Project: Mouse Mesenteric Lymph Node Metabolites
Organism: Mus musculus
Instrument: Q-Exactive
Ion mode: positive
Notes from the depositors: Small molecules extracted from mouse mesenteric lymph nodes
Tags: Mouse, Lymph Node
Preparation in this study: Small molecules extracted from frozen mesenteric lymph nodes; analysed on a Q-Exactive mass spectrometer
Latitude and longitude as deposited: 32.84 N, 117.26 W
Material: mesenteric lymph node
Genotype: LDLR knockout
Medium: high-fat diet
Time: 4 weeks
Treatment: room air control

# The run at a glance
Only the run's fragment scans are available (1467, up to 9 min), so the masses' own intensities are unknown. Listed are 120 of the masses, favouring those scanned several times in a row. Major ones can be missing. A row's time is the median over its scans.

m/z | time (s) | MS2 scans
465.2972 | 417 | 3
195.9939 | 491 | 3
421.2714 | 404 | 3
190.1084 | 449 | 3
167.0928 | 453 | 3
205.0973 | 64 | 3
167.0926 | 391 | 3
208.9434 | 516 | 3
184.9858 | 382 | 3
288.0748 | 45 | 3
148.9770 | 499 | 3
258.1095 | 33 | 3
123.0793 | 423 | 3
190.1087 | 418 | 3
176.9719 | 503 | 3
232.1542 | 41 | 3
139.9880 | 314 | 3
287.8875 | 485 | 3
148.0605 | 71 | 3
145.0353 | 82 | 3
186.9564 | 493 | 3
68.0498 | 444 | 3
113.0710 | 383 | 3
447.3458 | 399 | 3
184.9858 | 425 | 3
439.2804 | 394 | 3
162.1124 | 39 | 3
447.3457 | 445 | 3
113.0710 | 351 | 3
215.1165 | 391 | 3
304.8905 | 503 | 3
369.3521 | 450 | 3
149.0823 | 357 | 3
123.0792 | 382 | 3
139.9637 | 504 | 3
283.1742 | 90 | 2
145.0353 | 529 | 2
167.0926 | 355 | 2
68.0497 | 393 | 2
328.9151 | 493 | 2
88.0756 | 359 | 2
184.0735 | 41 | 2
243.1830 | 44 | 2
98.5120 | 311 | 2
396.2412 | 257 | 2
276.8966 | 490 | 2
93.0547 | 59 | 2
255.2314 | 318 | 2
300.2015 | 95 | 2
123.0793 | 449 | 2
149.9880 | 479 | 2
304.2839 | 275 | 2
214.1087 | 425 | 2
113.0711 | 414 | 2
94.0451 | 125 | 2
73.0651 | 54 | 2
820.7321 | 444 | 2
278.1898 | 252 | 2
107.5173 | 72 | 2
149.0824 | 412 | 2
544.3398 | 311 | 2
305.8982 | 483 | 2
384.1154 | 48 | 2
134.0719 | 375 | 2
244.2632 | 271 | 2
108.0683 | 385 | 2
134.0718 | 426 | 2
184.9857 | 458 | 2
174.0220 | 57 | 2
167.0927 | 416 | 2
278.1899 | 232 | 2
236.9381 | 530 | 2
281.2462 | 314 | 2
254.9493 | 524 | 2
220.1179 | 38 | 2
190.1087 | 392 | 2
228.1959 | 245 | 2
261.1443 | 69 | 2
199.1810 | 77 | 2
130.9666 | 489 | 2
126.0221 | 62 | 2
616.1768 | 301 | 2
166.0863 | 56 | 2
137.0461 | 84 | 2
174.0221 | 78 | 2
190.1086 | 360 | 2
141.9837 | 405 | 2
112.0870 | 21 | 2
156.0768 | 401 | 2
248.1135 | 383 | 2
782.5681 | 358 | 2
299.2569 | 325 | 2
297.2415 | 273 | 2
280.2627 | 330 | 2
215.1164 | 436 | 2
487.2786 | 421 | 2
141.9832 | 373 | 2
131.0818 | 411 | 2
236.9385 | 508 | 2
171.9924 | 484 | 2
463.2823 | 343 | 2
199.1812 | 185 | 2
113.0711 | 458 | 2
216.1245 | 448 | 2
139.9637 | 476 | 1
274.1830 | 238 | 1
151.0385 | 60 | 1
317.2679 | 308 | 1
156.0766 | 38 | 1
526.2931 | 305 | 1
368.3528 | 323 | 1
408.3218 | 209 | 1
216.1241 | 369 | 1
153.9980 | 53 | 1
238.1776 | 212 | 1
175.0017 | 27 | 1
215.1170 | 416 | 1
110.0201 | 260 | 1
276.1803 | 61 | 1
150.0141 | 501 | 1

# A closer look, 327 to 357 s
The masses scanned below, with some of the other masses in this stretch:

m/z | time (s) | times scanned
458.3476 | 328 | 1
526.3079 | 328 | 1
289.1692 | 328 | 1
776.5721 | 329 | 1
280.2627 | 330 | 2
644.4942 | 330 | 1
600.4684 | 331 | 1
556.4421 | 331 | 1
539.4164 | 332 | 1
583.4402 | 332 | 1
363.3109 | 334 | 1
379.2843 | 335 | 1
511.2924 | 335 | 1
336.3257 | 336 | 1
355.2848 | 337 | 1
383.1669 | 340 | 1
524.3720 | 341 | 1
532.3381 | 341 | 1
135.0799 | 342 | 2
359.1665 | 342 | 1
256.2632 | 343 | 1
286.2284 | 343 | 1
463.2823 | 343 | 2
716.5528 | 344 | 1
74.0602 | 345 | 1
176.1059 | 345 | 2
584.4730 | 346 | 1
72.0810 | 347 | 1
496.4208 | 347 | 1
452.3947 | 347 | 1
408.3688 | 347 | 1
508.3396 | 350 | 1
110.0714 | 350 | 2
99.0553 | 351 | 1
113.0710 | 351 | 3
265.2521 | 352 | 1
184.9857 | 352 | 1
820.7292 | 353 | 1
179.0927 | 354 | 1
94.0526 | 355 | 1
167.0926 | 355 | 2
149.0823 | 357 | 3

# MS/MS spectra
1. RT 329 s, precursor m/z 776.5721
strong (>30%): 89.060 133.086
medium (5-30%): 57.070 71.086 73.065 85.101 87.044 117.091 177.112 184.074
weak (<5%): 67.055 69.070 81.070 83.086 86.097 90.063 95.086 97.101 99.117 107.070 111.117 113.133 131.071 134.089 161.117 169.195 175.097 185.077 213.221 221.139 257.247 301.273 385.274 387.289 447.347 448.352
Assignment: Ion C38H82NO14+, likely [M+NH4]+ of C38H78O14; structure open. (p = 0.92).
Possible structures for C38H78O14 [M+NH4]+ (probability): CCCCCCCCCCCCOCCOCCOCCOCCOCCOCCOCCOCCOCCOCCOCCOCCOCCO 0.47 | something else 0.53
Peaks: 57.070 C4H9+ | 71.086 C5H11+ | 73.065 C4H9O+ | 85.101 C6H13+ | 87.044 C4H7O2+ | 89.060 C4H9O2+ | 97.101 C7H13+ | 117.091 C6H13O2+ | 133.086 C6H13O3+ | 177.112 C8H17O4+

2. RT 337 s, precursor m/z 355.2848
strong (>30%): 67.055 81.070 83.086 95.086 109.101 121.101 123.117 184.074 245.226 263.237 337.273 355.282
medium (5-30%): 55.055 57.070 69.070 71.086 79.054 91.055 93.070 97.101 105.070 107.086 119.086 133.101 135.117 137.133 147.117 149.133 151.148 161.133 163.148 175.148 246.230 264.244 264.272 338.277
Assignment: Tentative: MG 18:2 (C21H38O4, [M+H]+). Class: monoacylglycerol.
Peaks: 79.054 C6H7+ | 81.070 C6H9+ | 83.086 C6H11+ | 91.055 C7H7+ | 93.070 C7H9+ | 95.086 C7H11+ | 97.101 C7H13+ | 105.070 C8H9+ | 107.086 C8H11+ | 109.101 C8H13+ | 119.086 C9H11+ | 121.101 C9H13+ | 123.117 C9H15+ | 133.101 C10H13+ | 135.117 C10H15+ | 137.133 C10H17+ | 147.117 C11H15+ | 149.133 C11H17+ | 151.148 C11H19+ | 161.133 C12H17+ | 163.148 C12H19+ (C9H20O4 lost) | 175.148 C13H19+ | 245.226 C18H29+ | 263.237 C18H31O+ (C3H8O3 lost) | 337.273 C21H37O3+ (H2O lost) | 355.282 C21H39O4+ (precursor)

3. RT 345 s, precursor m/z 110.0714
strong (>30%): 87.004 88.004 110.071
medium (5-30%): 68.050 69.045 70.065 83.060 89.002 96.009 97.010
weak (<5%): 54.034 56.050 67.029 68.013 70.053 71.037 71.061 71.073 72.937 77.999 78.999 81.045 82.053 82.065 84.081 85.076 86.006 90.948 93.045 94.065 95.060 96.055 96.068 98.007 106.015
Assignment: The ion is C5H8N3+. This scan alone may not settle the call.

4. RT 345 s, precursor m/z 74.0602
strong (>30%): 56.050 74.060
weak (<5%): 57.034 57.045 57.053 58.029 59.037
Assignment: Ion C3H8NO+, likely [M+H]+ of C3H7NO; structure open. (p = 0.96).
Possible structures for C3H7NO [M+H]+ (probability): Aminoacetone, CC(=O)CN 0.42 | Acetone oxime, CC(C)=NO 0.06 | N-Methylacetamide, CNC(C)=O 0.03 | 3-Aminopropanal, NCCC=O 0.03 | something else 0.46
Peaks: 56.050 C3H6N+ (H2O lost) | 57.034 C3H5O+ (NH3 lost) | 58.029 C2H4NO+ (CH4 lost) | 74.060 C3H8NO+ (precursor)

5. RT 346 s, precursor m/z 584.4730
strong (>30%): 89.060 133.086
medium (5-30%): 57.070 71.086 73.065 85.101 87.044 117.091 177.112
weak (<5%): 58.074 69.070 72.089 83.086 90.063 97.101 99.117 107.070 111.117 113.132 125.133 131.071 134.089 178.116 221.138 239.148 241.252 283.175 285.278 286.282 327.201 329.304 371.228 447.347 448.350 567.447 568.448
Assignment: Tentatively CCCCCCCCCCCCCCOCCOCCOCCOCCOCCOCCOCCOCCO or a related isomer (C30H62O9, [M+NH4]+). (p = 0.50).
Peaks: 57.070 C4H9+ | 71.086 C5H11+ | 73.065 C4H9O+ | 83.086 C6H11+ | 85.101 C6H13+ | 87.044 C4H7O2+ | 89.060 C4H9O2+ | 97.101 C7H13+ | 117.091 C6H13O2+ | 133.086 C6H13O3+ | 177.112 C8H17O4+ | 285.278 C18H37O2+

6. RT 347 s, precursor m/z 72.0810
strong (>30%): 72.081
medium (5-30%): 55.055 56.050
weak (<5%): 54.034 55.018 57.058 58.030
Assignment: Ion C4H10N+, likely [M+H]+ of C4H9N; structure open. (p = 0.91).
Possible structures for C4H9N [M+H]+ (probability): Pyrrolidine, C1CCNC1 0.26 | 3-Buten-1-amine, C=CCCN 0.08 | cyclopropyl(methanidyl)azanium, [CH2-][NH2+]C1CC1 0.03 | something else 0.63
Peaks: 55.055 C4H7+ (NH3 lost) | 56.050 C3H6N+ (CH4 lost) | 72.081 C4H10N+ (precursor)

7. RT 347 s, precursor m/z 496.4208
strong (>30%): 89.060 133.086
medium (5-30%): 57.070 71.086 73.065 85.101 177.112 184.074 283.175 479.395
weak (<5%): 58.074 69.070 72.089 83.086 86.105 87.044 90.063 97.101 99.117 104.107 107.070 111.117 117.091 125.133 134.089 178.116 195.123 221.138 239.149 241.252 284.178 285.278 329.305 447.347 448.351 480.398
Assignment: Tentatively 3,6,9,12,15,18-Hexaoxadotriacontan-1-ol, CCCCCCCCCCCCCCOCCOCCOCCOCCOCCOCCO or a related isomer (C26H54O7, [M+NH4]+). (p = 0.57).
Peaks: 57.070 C4H9+ | 71.086 C5H11+ | 73.065 C4H9O+ | 85.101 C6H13+ | 97.101 C7H13+ | 283.175 C12H27O7+ | 479.395 C26H55O7+ (NH3 lost)

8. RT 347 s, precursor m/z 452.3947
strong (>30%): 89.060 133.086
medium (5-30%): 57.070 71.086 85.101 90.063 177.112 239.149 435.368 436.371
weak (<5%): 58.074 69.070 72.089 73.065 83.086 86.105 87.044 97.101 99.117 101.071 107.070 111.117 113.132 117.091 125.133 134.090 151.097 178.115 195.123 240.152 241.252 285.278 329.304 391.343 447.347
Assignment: Tentatively CCCCCCCCCCCCCCOCCOCCOCCOCCOCCO or a related isomer (C24H50O6, [M+NH4]+). (p = 0.55). Class: Organooxygen compounds.
Peaks: 57.070 C4H9+ | 71.086 C5H11+ | 73.065 C4H9O+ | 85.101 C6H13+ | 97.101 C7H13+ | 239.149 C10H23O6+ | 435.368 C24H51O6+ (NH3 lost)

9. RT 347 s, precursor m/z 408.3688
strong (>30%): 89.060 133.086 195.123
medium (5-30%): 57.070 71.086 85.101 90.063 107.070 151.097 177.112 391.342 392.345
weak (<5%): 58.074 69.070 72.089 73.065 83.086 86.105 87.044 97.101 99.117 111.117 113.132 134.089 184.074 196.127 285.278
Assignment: Tentatively 2-[2-[2-(2-tetradecoxyethoxy)ethoxy]ethoxy]ethanol, CCCCCCCCCCCCCCOCCOCCOCCOCCO or a related isomer (C22H46O5, [M+NH4]+). (p = 0.68). Class: Organooxygen compounds.
Peaks: 57.070 C4H9+ | 71.086 C5H11+ | 85.101 C6H13+ | 107.070 C4H11O3+ | 151.097 C6H15O4+ | 195.123 C8H19O5+ | 391.342 C22H47O5+ (NH3 lost)

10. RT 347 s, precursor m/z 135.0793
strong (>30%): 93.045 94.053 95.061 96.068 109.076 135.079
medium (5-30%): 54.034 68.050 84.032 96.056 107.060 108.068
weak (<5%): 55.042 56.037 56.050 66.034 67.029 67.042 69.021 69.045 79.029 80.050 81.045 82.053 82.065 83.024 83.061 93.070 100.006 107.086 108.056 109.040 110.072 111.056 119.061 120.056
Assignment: Neutral losses: HCN to 108.068. By mass alone: 107.060 C6H7N2+, 95.061 C5H7N2+, 93.045 C5H5N2+, 68.050 C4H6N+.

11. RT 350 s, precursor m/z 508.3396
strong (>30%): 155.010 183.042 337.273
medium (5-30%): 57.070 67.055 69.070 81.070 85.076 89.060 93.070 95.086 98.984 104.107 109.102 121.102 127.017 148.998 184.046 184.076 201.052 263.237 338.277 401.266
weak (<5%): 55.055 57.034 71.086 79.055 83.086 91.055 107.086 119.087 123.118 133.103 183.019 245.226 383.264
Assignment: A weak lead: LPE 20:1, C25H50NO7P, [M+H]+. (p = 0.59).
Peaks: 57.070 C4H9+ | 67.055 C5H7+ | 69.070 C5H9+ | 81.070 C6H9+ | 83.086 C6H11+ | 93.070 C7H9+ | 95.086 C7H11+ | 98.984 H4O4P+ | 104.107 C5H14NO+ | 107.086 C8H11+ | 109.102 C8H13+ | 121.102 C9H13+ | 155.010 C3H8O5P+ | 183.042 C5H12O5P+ | 184.076 C12H10NO+ | 201.052 C5H14O6P+ | 245.226 C18H29+ | 263.237 C18H31O+ | 337.273 C21H37O3+ | 401.266 C18H42O7P+ (C7H9N lost)

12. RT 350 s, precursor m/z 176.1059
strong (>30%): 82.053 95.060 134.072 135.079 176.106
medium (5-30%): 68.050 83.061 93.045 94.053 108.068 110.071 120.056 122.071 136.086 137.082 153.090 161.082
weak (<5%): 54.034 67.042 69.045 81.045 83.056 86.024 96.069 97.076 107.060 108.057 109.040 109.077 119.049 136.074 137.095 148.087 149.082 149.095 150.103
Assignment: Ion formula probably C11H14NO+. This spectrum alone may not be enough to confirm it.

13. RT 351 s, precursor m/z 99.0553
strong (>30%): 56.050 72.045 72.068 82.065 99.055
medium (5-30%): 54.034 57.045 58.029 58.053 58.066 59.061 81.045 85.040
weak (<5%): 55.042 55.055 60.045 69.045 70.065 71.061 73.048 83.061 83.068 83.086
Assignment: Ion C4H7N2O+, likely [M+H]+ of C4H6N2O; structure open. (p = 0.90).
Peaks: 54.034 C3H4N+ (CH3NO lost) | 56.050 C3H6N+ (HNCO lost) | 57.045 C2H5N2+ (C2H2O lost) | 58.029 C2H4NO+ (C2H3N lost) | 71.061 C3H7N2+ (CO lost) | 72.045 C3H6NO+ (HCN lost) | 81.045 C4H5N2+ (H2O lost) | 85.040 C3H5N2O+ (CH2 lost) | 99.055 C4H7N2O+ (precursor)

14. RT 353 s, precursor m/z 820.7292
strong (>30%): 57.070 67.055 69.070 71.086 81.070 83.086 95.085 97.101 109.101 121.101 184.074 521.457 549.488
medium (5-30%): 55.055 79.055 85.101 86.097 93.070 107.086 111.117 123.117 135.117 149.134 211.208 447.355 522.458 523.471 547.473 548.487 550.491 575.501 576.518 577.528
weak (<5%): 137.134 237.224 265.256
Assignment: By mass alone: 135.117 C10H15+, 123.117 C9H15+, 121.101 C9H13+, 111.117 C8H15+, 109.101 C8H13+, 107.086 C8H11+, 97.101 C7H13+, 95.085 C7H11+, 93.070 C7H9+, 86.097 C5H12N+, 85.101 C6H13+, 83.086 C6H11+, 81.070 C6H9+, 79.055 C6H7+, 71.086 C5H11+, 69.070 C5H9+, 67.055 C5H7+, 57.070 C4H9+, 55.055 C4H7+.

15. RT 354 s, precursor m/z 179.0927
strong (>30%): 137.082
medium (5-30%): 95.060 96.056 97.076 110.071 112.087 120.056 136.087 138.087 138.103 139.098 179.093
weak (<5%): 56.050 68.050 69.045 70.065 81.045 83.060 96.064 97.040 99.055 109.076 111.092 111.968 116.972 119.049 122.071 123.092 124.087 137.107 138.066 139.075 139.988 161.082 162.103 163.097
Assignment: Ion C8H11N4O+, likely [M+H]+ of C8H10N4O; structure open. (p = 0.85).
Peaks: 68.050 C4H6N+ (C4H5N3O lost) | 95.060 C5H7N2+ (C3H4N2O lost) | 96.056 C4H6N3+ (C4H5NO lost) | 97.076 C5H9N2+ (C3H2N2O lost) | 110.071 C5H8N3+ (C3H3NO lost) | 112.087 C5H10N3+ (C3HNO lost) | 120.056 C6H6N3+ (C2H5NO lost) | 122.071 C6H8N3+ (C2H3NO lost) | 136.087 C7H10N3+ (HNCO lost) | 137.082 C6H9N4+ (C2H2O lost) | 179.093 C8H11N4O+ (precursor)

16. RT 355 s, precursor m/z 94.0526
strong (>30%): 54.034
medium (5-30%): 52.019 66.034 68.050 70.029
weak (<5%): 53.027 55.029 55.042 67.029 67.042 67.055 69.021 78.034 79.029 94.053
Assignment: By mass alone: 66.034 C4H4N+, 54.034 C3H4N+, 52.019 C3H2N+.

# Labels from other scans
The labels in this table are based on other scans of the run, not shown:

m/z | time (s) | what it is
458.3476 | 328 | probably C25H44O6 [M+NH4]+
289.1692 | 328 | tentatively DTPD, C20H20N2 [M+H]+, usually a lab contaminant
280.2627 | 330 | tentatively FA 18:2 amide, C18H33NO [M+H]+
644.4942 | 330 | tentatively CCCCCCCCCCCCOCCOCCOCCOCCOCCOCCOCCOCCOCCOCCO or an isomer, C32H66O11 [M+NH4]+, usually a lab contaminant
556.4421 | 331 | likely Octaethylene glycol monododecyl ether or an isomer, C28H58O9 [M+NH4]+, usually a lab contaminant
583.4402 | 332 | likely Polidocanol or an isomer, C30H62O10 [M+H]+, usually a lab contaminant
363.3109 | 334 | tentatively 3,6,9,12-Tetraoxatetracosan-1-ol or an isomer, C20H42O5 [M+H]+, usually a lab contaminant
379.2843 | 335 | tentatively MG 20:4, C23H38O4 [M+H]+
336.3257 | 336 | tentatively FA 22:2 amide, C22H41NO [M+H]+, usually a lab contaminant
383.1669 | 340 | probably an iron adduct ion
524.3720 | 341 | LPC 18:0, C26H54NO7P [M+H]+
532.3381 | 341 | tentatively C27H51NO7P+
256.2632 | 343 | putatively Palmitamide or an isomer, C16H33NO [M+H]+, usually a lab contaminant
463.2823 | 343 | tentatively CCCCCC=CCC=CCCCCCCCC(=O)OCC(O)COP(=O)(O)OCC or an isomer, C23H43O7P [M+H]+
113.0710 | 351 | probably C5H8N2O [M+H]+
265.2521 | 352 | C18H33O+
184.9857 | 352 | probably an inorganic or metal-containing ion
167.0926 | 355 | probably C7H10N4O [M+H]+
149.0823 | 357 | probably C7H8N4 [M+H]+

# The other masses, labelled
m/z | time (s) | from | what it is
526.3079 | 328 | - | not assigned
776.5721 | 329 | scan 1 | probably C38H78O14 [M+NH4]+
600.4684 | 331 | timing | probably [M+NH4]+ of the molecule that gives 583.4402 (likely Polidocanol or an isomer), usually a lab contaminant
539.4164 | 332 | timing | probably [M+H]+ of the molecule that gives 556.4421 (likely Octaethylene glycol monododecyl ether or an isomer), usually a lab contaminant
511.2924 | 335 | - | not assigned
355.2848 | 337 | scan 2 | tentatively MG 18:2 or an isomer, C21H38O4 [M+H]+
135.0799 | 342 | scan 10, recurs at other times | not assigned (perhaps background, or a peak's tail)
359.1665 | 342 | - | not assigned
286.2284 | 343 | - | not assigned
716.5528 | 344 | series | probably an ethoxylated polymer, in a series with steps of C2H4O
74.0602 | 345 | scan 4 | probably C3H7NO [M+H]+
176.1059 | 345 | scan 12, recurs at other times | tentatively C11H14NO+ (perhaps background, or a peak's tail)
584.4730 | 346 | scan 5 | tentatively CCCCCCCCCCCCCCOCCOCCOCCOCCOCCOCCOCCOCCO or an isomer, C30H62O9 [M+NH4]+, usually a lab contaminant
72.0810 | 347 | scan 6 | probably C4H9N [M+H]+
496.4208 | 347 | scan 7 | tentatively 3,6,9,12,15,18-Hexaoxadotriacontan-1-ol or an isomer, C26H54O7 [M+NH4]+, usually a lab contaminant
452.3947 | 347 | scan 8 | tentatively CCCCCCCCCCCCCCOCCOCCOCCOCCOCCO or an isomer, C24H50O6 [M+NH4]+, usually a lab contaminant
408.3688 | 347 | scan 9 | tentatively 2-[2-[2-(2-tetradecoxyethoxy)ethoxy]ethoxy]ethanol or an isomer, C22H46O5 [M+NH4]+, usually a lab contaminant
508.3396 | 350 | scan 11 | tentatively LPE 20:1, C25H50NO7P [M+H]+
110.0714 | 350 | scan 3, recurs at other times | probably C5H8N3+ (perhaps background, or a peak's tail)
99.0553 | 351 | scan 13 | probably C4H6N2O [M+H]+
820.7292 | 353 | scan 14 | not assigned
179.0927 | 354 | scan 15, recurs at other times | probably C8H10N4O [M+H]+ (perhaps background, or a peak's tail)
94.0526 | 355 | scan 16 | not assigned

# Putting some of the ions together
- At 331 s, 2 masses probably come from one molecule, likely Octaethylene glycol monododecyl ether or an isomer (C28H58O9), usually a lab contaminant: 556.4421 [M+NH4]+ and 539.4164 [M+H]+.
- At 332 s, 2 masses probably come from one molecule, likely Polidocanol or an isomer (C30H62O10), usually a lab contaminant: 583.4402 [M+H]+ and 600.4684 [M+NH4]+.